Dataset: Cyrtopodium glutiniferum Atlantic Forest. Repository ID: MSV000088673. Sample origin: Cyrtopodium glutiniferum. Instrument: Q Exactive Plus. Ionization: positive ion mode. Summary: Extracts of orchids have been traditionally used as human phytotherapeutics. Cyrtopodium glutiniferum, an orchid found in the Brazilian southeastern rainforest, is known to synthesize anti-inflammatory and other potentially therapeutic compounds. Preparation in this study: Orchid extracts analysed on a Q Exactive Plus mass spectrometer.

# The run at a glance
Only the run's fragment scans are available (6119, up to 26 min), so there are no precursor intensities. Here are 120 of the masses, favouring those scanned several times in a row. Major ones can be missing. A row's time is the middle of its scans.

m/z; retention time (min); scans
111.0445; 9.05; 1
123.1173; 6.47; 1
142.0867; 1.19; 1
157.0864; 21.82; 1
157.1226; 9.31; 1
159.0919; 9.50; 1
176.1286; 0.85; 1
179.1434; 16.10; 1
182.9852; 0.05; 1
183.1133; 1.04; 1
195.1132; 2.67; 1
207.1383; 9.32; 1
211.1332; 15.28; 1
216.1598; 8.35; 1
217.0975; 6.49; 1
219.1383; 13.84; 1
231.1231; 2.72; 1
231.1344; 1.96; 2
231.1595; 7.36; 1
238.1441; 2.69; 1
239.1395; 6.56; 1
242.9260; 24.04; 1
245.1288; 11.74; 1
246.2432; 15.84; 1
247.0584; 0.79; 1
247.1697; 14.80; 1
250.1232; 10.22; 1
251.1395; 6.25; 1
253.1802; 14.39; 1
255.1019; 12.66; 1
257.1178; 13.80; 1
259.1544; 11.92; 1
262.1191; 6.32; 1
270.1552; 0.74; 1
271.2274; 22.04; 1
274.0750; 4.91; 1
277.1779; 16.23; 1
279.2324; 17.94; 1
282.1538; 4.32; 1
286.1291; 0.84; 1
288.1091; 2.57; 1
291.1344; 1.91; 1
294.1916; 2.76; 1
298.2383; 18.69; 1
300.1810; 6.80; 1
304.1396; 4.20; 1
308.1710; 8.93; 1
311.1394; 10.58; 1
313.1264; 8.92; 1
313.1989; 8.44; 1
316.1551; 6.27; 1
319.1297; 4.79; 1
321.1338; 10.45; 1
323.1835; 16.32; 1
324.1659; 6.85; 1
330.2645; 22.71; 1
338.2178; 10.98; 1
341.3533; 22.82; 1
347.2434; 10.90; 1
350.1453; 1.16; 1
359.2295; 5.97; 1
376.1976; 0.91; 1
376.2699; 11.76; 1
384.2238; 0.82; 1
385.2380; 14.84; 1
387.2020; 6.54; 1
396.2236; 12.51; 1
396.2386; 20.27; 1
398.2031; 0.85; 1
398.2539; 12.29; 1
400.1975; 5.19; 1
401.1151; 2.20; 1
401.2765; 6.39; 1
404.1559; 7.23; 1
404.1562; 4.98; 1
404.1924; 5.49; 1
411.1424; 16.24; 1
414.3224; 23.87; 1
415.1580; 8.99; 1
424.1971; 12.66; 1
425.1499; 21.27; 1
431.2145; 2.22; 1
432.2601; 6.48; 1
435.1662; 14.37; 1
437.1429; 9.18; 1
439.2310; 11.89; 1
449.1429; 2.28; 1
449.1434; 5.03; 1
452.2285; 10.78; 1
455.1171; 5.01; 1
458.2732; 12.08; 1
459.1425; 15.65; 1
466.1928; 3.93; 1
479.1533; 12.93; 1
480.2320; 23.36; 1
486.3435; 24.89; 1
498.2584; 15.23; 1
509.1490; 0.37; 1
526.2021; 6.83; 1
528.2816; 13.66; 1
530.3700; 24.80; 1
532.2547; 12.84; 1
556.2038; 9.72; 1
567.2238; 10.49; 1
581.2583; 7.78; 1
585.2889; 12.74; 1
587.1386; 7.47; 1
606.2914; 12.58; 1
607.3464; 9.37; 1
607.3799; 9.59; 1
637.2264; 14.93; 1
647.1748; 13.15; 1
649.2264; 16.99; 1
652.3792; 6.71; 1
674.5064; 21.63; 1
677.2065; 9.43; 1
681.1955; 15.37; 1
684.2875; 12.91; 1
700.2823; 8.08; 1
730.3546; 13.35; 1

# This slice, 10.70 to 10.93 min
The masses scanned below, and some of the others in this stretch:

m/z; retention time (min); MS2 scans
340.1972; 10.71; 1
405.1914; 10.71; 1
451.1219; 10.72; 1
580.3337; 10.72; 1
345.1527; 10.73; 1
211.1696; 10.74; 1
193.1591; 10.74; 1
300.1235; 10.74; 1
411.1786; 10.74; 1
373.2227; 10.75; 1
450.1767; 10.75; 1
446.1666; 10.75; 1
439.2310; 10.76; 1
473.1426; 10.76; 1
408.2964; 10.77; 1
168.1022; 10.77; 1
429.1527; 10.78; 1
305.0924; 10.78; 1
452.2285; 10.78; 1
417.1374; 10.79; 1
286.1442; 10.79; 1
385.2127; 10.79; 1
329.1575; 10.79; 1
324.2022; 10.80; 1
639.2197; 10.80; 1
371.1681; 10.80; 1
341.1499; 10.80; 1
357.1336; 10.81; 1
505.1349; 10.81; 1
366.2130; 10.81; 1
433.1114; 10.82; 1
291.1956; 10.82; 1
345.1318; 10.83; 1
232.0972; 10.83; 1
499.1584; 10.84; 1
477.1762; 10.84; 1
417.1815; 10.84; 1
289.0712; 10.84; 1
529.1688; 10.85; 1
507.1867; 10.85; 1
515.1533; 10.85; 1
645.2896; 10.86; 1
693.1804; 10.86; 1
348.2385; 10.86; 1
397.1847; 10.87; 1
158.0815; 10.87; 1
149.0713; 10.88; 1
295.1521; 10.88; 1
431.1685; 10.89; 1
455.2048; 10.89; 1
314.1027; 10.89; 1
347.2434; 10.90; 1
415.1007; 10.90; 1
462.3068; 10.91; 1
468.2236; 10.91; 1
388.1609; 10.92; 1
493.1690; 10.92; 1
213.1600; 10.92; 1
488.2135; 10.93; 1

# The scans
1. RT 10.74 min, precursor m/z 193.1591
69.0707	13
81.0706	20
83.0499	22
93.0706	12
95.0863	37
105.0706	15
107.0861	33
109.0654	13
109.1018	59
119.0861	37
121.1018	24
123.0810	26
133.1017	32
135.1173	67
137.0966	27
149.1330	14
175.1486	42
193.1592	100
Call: The ion is C13H21O+.
Structure candidates for C13H20O [M+H]+, most likely first:
Ionone, CC(=O)C=CC1C(C)=CCCC1(C)C: 12%
something else: 88%
Peaks:
193.1592: C13H21O+ precursor
175.1486: C13H19+ (H2O lost)
149.1330: C11H17+ (C2H4O lost)
137.0966: C9H13O+ (C4H8 lost)
135.1173: C10H15+ (C3H6O lost)
133.1017: C10H13+ (C3H8O lost)
123.0810: C8H11O+ (C5H10 lost)
121.1018: C9H13+ (C4H8O lost)
119.0861: C9H11+ (C4H10O lost)
109.1018: C8H13+ (C5H8O lost)
109.0654: C7H9O+ (C6H12 lost)
107.0861: C8H11+ (C5H10O lost)
105.0706: C8H9+ (C5H12O lost)
95.0863: C7H11+ (C6H10O lost)
93.0706: C7H9+
83.0499: C5H7O+
81.0706: C6H9+
69.0707: C5H9+

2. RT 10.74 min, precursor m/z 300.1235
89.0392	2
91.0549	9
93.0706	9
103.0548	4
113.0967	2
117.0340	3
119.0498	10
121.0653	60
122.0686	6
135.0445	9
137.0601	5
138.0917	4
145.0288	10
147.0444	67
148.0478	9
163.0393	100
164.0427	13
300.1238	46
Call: The ion is C17H18NO4+.
Peaks:
300.1238: C17H18NO4+ precursor
163.0393: C9H7O3+
147.0444: C9H7O2+
145.0288: C9H5O2+
137.0601: C8H9O2+
135.0445: C8H7O2+
121.0653: C8H9O+
119.0498: C8H7O+
93.0706: C7H9+
91.0549: C7H7+

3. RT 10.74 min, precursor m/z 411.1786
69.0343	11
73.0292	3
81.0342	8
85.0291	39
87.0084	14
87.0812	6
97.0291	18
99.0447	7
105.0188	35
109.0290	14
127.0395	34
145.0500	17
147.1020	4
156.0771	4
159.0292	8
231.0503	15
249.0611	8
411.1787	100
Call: C19H32KO7+; most likely C19H32O7 as [M+K]+. No structure assigned. Likely class: Fatty Acyls. This ion alone may not settle the call.
Peaks:
411.1787: C19H32KO7+ precursor
231.0503: C9H11O7+
159.0292: C6H7O5+
147.1020: C7H15O3+
145.0500: C6H9O4+
127.0395: C6H7O3+
109.0290: C6H5O2+
105.0188: C3H5O4+
99.0447: C5H7O2+
97.0291: C5H5O2+
87.0812: C5H11O+
87.0084: C3H3O3+
85.0291: C4H5O2+
81.0342: C5H5O+
73.0292: C3H5O2+
69.0343: C4H5O+

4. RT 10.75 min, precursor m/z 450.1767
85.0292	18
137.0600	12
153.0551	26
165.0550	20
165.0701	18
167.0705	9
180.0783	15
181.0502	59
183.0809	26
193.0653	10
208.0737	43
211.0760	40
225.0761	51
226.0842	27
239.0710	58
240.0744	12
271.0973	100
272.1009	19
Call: C22H28NO9+; most likely C22H24O9 as [M+NH4]+. No structure assigned.
Peaks:
271.0973: C16H15O4+
239.0710: C15H11O3+
226.0842: C11H14O5+•
225.0761: C11H13O5+
211.0760: C14H11O2+
208.0737: C11H12O4+•
193.0653: C14H9O+
183.0809: C13H11O+
181.0502: C9H9O4+
180.0783: C10H12O3+•
167.0705: C9H11O3+
165.0701: C13H9+
165.0550: C9H9O3+
153.0551: C8H9O3+
137.0600: C8H9O2+
85.0292: C4H5O2+

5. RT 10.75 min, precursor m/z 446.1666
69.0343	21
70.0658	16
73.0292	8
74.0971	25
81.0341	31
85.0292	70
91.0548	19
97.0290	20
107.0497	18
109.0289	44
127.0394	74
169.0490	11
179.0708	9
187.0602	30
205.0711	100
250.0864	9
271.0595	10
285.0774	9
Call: The ion is C19H28NO11+.
Peaks:
285.0774: C16H13O5+
205.0711: C8H13O6+
187.0602: C8H11O5+
179.0708: C10H11O3+
127.0394: C6H7O3+
109.0289: C6H5O2+
107.0497: C7H7O+
97.0290: C5H5O2+
91.0548: C7H7+
85.0292: C4H5O2+
81.0341: C5H5O+
73.0292: C3H5O2+
69.0343: C4H5O+

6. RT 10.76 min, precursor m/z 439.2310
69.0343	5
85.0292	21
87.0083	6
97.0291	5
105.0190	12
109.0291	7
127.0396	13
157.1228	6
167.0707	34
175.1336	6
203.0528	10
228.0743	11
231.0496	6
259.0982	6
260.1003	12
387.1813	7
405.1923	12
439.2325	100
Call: Low-mass fragments fit 157.1228 C9H17O2+, 127.0396 C6H7O3+, 109.0291 C6H5O2+, 105.0190 C3H5O4+, 97.0291 C5H5O2+, 87.0083 C3H3O3+, 85.0292 C4H5O2+, 69.0343 C4H5O+.

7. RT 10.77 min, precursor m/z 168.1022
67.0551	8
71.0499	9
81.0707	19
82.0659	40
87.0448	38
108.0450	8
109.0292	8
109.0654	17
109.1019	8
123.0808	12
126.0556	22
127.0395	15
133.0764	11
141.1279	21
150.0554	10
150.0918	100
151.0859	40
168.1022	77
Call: C9H14NO2+; most likely C9H13NO2 as [M+H]+. No structure assigned.
Peaks:
168.1022: C9H14NO2+ precursor
150.0918: C9H12NO+ (H2O lost)
126.0556: C6H8NO2+ (C3H6 lost)
123.0808: C8H11O+ (CH3NO lost)
109.1019: C8H13+ (CHNO2 lost)
109.0654: C7H9O+ (C2H5NO lost)
109.0292: C6H5O2+ (C3H9N lost)
108.0450: C6H6NO+ (C3H8O lost)
87.0448: C4H7O2+ (C5H7N lost)
82.0659: C5H8N+ (C4H6O2 lost)
81.0707: C6H9+ (C3H5NO2 lost)
71.0499: C4H7O+ (C5H7NO lost)
67.0551: C5H7+

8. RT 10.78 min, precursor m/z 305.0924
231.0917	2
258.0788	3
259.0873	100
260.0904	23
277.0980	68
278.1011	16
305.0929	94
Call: C18H13N2O3+; most likely C18H12N2O3 as [M+H]+. No structure assigned.
Structure candidates for C18H12N2O3 [M+H]+, most likely first:
O=C(O)c1cc2c([nH]c3ccccc32)c(-c2ccc(O)cc2)n1: 47%
O=C(O)c1cc2c([nH]c3ccccc32)c(-c2cccc(O)c2)n1: 13%
6-phenoxy-9H-pyrido[3,4-b]indole-3-carboxylic acid, O=C(O)c1cc2c(cn1)[nH]c1ccc(Oc3ccccc3)cc12: 5%
something else: 35%
Peaks:
305.0929: C18H13N2O3+ precursor
277.0980: C17H13N2O2+ (CO lost)
259.0873: C17H11N2O+ (CH2O2 lost)

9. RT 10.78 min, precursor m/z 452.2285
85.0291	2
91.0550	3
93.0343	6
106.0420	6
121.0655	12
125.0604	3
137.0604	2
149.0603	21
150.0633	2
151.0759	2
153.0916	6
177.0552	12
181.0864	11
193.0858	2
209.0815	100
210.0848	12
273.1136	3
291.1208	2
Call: C23H34NO8+; most likely C23H30O8 as [M+NH4]+. No structure assigned.
Structure candidates for C23H30O8 [M+NH4]+, most likely first:
Myristicanol A, COc1cc(C(O)C(C)Oc2c(OC)cc(C=CCO)cc2OC)cc(OC)c1OC: 15%
COc1cc(C(OC)C(C)Oc2c(OC)cc(C=CCO)cc2OC)cc(OC)c1O (in silico): 8%
something else: 77%
Peaks:
209.0815: C11H13O4+
181.0864: C10H13O3+
177.0552: C10H9O3+
153.0916: C9H13O2+
149.0603: C9H9O2+
121.0655: C8H9O+
93.0343: C6H5O+

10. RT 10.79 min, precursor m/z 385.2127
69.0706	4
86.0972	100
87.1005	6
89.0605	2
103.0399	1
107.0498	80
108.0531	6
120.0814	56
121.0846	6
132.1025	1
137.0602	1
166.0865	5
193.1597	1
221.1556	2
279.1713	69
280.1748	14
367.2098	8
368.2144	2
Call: Tentative formulas, best first: C22H29N2O4+, score 0.71. If right, neutral C22H28N2O4, [M+H]+. Assuming C22H29N2O4+: peaks explained: 279.1713 C15H23N2O3+, 166.0865 C9H12NO2+, 120.0814 C8H10N+, 107.0498 C7H7O+, 86.0972 C5H12N+.

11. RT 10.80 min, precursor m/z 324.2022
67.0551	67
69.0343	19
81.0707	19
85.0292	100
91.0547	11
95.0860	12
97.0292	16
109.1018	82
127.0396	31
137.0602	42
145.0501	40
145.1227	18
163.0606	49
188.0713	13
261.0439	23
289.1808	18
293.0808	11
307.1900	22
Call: C14H30NO7+; most likely C14H26O7 as [M+NH4]+. No structure assigned.
Peaks:
163.0606: C6H11O5+
145.1227: C8H17O2+
145.0501: C6H9O4+
137.0602: C8H9O2+
127.0396: C6H7O3+
109.1018: C8H13+
97.0292: C5H5O2+
95.0860: C7H11+
91.0547: C7H7+
85.0292: C4H5O2+
81.0707: C6H9+
69.0343: C4H5O+
67.0551: C5H7+

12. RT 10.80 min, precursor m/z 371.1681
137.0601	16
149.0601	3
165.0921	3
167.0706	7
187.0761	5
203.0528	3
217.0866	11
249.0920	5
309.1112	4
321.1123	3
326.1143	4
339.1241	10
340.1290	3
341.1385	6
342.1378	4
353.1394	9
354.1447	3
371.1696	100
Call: C16H28NaO8+; most likely C16H28O8 as [M+Na]+. No structure assigned. This ion alone may not settle the call.
Peaks:
371.1696: C16H28NaO8+ precursor
217.0866: C13H13O3+
203.0528: C6H12NaO6+
187.0761: C12H11O2+
167.0706: C9H11O3+
165.0921: C10H13O2+
149.0601: C9H9O2+
137.0601: C8H9O2+

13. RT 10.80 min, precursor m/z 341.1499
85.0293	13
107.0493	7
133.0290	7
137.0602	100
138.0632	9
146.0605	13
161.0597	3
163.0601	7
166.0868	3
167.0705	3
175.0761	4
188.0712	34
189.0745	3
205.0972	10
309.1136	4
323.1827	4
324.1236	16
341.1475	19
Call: [M+H]+ of C19H20N2O4; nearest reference COc1cc(CNC(Cc2c[nH]c3ccccc23)C(=O)O)ccc1O, or a close isomer.
Peaks:
341.1475: C19H21N2O4+ precursor
188.0712: C11H10NO2+
146.0605: C9H8NO+
137.0602: C8H9O2+

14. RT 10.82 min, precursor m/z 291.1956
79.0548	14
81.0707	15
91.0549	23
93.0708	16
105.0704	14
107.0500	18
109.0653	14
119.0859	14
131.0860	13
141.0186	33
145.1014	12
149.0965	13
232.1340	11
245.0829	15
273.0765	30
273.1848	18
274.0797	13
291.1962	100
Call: The ion is C18H27O3+.
Peaks:
291.1962: C18H27O3+ precursor
149.0965: C10H13O+
145.1014: C11H13+
131.0860: C10H11+
119.0859: C9H11+
109.0653: C7H9O+
107.0500: C7H7O+
105.0704: C8H9+
93.0708: C7H9+
91.0549: C7H7+
81.0707: C6H9+
79.0548: C6H7+

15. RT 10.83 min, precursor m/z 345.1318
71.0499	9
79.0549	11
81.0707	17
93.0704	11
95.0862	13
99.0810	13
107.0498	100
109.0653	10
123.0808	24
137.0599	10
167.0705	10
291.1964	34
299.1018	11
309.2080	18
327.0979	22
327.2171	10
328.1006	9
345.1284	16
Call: Appears at about the same time as scan 11, and together they fit one molecule, C14H26O7, as [M+NH4]+ there and [M+K]+ here. That would make the ion C14H26KO7+.
Peaks:
167.0705: C9H11O3+
137.0599: C8H9O2+
123.0808: C8H11O+
109.0653: C7H9O+
107.0498: C7H7O+
99.0810: C6H11O+
95.0862: C7H11+
93.0704: C7H9+
81.0707: C6H9+
79.0549: C6H7+
71.0499: C4H7O+

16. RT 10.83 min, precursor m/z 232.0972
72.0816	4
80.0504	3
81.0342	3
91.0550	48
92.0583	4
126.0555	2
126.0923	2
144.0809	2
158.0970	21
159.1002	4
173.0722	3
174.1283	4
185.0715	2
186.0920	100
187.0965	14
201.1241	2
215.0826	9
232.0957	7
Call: C13H14NO3+; most likely C13H13NO3 as [M+H]+. No structure assigned.
Peaks:
232.0957: C13H14NO3+ precursor
186.0920: C12H12NO+ (CH2O2 lost)
158.0970: C11H12N+ (C2H2O3 lost)
91.0550: C7H7+

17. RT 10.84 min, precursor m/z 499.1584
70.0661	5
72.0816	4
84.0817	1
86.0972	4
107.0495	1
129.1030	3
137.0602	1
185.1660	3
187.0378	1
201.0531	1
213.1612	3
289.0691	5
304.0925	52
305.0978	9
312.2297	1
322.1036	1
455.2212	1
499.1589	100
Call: Tentative composition C24H28NaO10+. This ion alone may not settle the call.
Peaks:
499.1589: C24H28NaO10+ precursor
304.0925: C14H17NaO6+•
289.0691: C13H14NaO6+

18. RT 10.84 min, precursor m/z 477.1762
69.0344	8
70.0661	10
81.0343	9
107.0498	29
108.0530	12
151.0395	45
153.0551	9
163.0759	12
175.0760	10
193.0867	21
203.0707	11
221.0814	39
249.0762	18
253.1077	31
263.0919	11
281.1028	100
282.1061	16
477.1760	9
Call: Tentative composition C24H29O10+.
Peaks:
477.1760: C24H29O10+ precursor
281.1028: C14H17O6+
263.0919: C14H15O5+
253.1077: C13H17O5+
249.0762: C13H13O5+
221.0814: C12H13O4+
203.0707: C12H11O3+
193.0867: C11H13O3+
175.0760: C11H11O2+
163.0759: C10H11O2+
153.0551: C8H9O3+
151.0395: C8H7O3+
107.0498: C7H7O+
81.0343: C5H5O+
69.0344: C4H5O+

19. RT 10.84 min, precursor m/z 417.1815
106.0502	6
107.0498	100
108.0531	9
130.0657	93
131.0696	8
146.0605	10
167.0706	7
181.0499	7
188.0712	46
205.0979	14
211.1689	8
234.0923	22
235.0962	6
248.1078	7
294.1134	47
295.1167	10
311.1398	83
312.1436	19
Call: C25H25N2O4+; most likely C25H24N2O4 as [M+H]+. No structure assigned. A better scan would help confirm this.
Peaks:
311.1398: C18H19N2O3+
294.1134: C18H16NO3+
248.1078: C17H14NO+
234.0923: C16H12NO+
205.0979: C11H13N2O2+
188.0712: C11H10NO2+
181.0499: C9H9O4+
167.0706: C9H11O3+
146.0605: C9H8NO+
130.0657: C9H8N+
107.0498: C7H7O+
106.0502: C3H8NO3+

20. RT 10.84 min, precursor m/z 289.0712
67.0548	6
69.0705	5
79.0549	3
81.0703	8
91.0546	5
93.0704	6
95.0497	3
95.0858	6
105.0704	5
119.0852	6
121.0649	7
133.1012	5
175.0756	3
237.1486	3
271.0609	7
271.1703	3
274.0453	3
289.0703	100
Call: Precursor loses H2O to 271.0609. Low-mass fragments fit 105.0704 C8H9+, 95.0497 C6H7O+, 93.0704 C7H9+, 91.0546 C7H7+, 81.0703 C6H9+, 79.0549 C6H7+, 69.0705 C5H9+, 67.0548 C5H7+. Commonly read as 91.0546 (benzyl or tropylium), though other structures fit.

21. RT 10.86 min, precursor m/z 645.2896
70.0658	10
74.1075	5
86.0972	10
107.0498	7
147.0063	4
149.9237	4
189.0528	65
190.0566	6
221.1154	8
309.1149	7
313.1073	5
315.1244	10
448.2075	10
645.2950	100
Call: Low-mass fragments fit 107.0498 C7H7O+, 86.0972 C5H12N+, 70.0658 C4H8N+.

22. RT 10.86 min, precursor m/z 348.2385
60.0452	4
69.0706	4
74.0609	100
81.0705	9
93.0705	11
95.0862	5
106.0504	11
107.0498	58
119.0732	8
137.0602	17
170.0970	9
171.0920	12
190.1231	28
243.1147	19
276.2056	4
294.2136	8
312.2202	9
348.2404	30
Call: Formula C17H33NO6 ([M+H]+), rings plus double bonds: 2. No structure assigned.
Peaks:
348.2404: C17H34NO6+ precursor
190.1231: C12H16NO+
170.0970: C12H12N+
137.0602: C8H9O2+
107.0498: C7H7O+
106.0504: C3H8NO3+
95.0862: C7H11+
93.0705: C7H9+
81.0705: C6H9+
74.0609: C3H8NO+

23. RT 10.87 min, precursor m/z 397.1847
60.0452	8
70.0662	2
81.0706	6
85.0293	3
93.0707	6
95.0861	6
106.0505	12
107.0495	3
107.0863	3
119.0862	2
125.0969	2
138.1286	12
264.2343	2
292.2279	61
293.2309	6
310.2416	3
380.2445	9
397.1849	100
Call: Tentative composition C18H30NaO8+. This ion alone may not settle the call.

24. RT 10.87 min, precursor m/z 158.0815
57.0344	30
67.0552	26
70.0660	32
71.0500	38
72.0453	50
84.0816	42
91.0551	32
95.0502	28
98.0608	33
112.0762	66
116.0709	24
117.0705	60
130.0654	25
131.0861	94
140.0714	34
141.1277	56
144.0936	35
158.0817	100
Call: C7H12NO3+; most likely C7H11NO3 as [M+H]+. No structure assigned.
Peaks:
158.0817: C7H12NO3+ precursor
140.0714: C7H10NO2+ (H2O lost)
116.0709: C5H10NO2+ (C2H2O lost)
112.0762: C6H10NO+ (CH2O2 lost)
98.0608: C5H8NO+ (C2H4O2 lost)
95.0502: C6H7O+ (CH5NO2 lost)
84.0816: C5H10N+ (C2H2O3 lost)
72.0453: C3H6NO+ (C4H6O2 lost)
71.0500: C4H7O+ (C3H5NO2 lost)
70.0660: C4H8N+ (C3H4O3 lost)
67.0552: C5H7+ (C2H5NO3 lost)
57.0344: C3H5O+

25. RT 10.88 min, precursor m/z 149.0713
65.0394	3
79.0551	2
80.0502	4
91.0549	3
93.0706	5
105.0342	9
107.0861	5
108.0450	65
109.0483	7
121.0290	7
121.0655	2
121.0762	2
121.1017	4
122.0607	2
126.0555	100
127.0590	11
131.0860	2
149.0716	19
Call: Tentative composition C8H9N2O+.

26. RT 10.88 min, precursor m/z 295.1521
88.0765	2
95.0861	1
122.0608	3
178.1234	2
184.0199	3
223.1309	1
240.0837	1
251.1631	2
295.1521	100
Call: Tentative composition C14H24NaO5+. This ion alone may not settle the call.

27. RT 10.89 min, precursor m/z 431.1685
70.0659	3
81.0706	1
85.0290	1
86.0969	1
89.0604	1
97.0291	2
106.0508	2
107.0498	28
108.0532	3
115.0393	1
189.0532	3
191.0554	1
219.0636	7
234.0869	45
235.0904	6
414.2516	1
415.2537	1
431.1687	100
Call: [M+Na]+ of C21H28O8; a weak lead is COc1cc(C(O)C(CO)Oc2c(OC)cc(CCCO)cc2OC)ccc1O or something close to it.
Structure candidates for C21H28O8 [M+Na]+, most likely first:
COc1cc(C(O)C(CO)Oc2c(OC)cc(CCCO)cc2OC)ccc1O: 40%
something else: 60%
Peaks:
431.1687: C21H28NaO8+ precursor
234.0869: C11H15NaO4+•
219.0636: C10H12NaO4+
189.0532: C9H10NaO3+
107.0498: C7H7O+
97.0291: C5H5O2+

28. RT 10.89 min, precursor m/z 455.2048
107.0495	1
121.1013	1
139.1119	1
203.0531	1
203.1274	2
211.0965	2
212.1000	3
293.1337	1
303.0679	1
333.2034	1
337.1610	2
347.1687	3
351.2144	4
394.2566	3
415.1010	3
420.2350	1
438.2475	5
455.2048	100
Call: Low-mass fragments fit 107.0495 C7H7O+.

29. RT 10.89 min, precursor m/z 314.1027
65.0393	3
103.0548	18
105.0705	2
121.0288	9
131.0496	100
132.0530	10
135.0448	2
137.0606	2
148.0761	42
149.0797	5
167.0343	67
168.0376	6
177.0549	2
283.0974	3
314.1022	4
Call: C17H16NO5+; most likely C17H15NO5 as [M+H]+. No structure assigned.
Peaks:
314.1022: C17H16NO5+ precursor
167.0343: C8H7O4+
148.0761: C9H10NO+
131.0496: C9H7O+
121.0288: C7H5O2+
103.0548: C8H7+

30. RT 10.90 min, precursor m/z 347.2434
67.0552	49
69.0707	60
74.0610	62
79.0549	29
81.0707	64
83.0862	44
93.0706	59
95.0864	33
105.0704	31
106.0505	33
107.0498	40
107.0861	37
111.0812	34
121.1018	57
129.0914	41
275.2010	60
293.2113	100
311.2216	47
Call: C18H35O6+; most likely C18H34O6 as [M+H]+. No structure assigned.
Peaks:
129.0914: C7H13O2+
121.1018: C9H13+
111.0812: C7H11O+
107.0861: C8H11+
107.0498: C7H7O+
105.0704: C8H9+
95.0864: C7H11+
93.0706: C7H9+
83.0862: C6H11+
81.0707: C6H9+
79.0549: C6H7+
69.0707: C5H9+
67.0552: C5H7+

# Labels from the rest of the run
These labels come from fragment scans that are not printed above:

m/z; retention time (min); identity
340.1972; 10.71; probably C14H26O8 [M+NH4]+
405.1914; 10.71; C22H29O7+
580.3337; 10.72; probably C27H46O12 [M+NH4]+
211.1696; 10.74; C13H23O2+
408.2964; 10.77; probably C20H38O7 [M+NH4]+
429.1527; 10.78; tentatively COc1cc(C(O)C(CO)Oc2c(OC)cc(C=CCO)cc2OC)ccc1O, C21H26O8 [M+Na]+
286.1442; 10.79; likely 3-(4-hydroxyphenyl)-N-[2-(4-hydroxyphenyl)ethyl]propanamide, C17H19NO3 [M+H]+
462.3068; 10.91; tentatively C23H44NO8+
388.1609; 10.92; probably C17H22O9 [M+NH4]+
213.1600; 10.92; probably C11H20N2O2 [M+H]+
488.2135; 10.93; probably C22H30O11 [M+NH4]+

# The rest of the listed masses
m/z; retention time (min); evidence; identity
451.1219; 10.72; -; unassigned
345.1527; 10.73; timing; probably [M+Na]+ of the molecule that gives 340.1972 (C14H26O8)
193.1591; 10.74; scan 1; C13H21O+
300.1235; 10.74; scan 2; C17H18NO4+
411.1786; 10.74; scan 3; probably C19H32O7 [M+K]+
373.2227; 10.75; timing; probably [M+H]+ of the molecule that gives 411.1786 (C19H32O7)
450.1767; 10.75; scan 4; probably C22H24O9 [M+NH4]+
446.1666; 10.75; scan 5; C19H28NO11+
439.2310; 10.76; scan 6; unassigned
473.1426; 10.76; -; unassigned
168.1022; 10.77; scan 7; probably C9H13NO2 [M+H]+
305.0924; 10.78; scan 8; probably C18H12N2O3 [M+H]+
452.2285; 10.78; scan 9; probably C23H30O8 [M+NH4]+
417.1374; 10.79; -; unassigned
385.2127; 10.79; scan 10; unassigned
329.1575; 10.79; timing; probably [M+Na]+ of the molecule that gives 324.2022 (C14H26O7)
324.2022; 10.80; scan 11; probably C14H26O7 [M+NH4]+
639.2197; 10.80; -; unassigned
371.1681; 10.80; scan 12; probably C16H28O8 [M+Na]+
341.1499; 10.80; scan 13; tentatively COc1cc(CNC(Cc2c[nH]c3ccccc23)C(=O)O)ccc1O or an isomer, C19H20N2O4 [M+H]+
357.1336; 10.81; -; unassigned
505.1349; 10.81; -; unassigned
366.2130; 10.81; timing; probably [M+NH4]+ of the molecule that gives 371.1681 (C16H28O8)
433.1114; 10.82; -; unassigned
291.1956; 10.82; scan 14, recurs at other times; C18H27O3+ (perhaps background, or a peak's tail)
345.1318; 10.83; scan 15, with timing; probably [M+K]+ of the molecule that gives 324.2022 (C14H26O7)
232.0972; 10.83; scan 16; probably C13H13NO3 [M+H]+
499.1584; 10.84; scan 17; tentatively C24H28NaO10+
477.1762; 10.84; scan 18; tentatively C24H29O10+
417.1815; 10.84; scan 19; probably C25H24N2O4 [M+H]+
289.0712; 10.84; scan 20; unassigned
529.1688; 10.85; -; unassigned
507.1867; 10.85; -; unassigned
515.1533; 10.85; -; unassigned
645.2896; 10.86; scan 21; unassigned
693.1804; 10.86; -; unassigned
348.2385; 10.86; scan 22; probably C17H33NO6 [M+H]+
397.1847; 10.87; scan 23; tentatively C18H30NaO8+
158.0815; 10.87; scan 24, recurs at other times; probably C7H11NO3 [M+H]+ (perhaps background, or a peak's tail)
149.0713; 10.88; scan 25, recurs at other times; tentatively C8H9N2O+ (perhaps background, or a peak's tail)
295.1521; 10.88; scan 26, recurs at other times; tentatively C14H24NaO5+ (perhaps background, or a peak's tail)
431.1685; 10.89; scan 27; tentatively COc1cc(C(O)C(CO)Oc2c(OC)cc(CCCO)cc2OC)ccc1O or an isomer, C21H28O8 [M+Na]+
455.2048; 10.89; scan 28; unassigned
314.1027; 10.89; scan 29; probably C17H15NO5 [M+H]+
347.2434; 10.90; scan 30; probably C18H34O6 [M+H]+
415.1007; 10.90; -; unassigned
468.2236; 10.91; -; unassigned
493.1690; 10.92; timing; probably [M+Na]+ of the molecule that gives 488.2135 (C22H30O11)

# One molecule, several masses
- At 10.71 min, 2 masses probably come from one molecule, C14H26O8: 340.1972 [M+NH4]+ and 345.1527 [M+Na]+.
- At 10.74 min, 2 masses probably come from one molecule, C19H32O7: 411.1786 [M+K]+ and 373.2227 [M+H]+.
- At 10.80 min, 3 masses probably come from one molecule, C14H26O7: 324.2022 [M+NH4]+, 329.1575 [M+Na]+ and 345.1318 [M+K]+.
- At 10.80 min, 2 masses probably come from one molecule, C16H28O8: 371.1681 [M+Na]+ and 366.2130 [M+NH4]+.
- At 10.93 min, 2 masses probably come from one molecule, C22H30O11: 488.2135 [M+NH4]+ and 493.1690 [M+Na]+.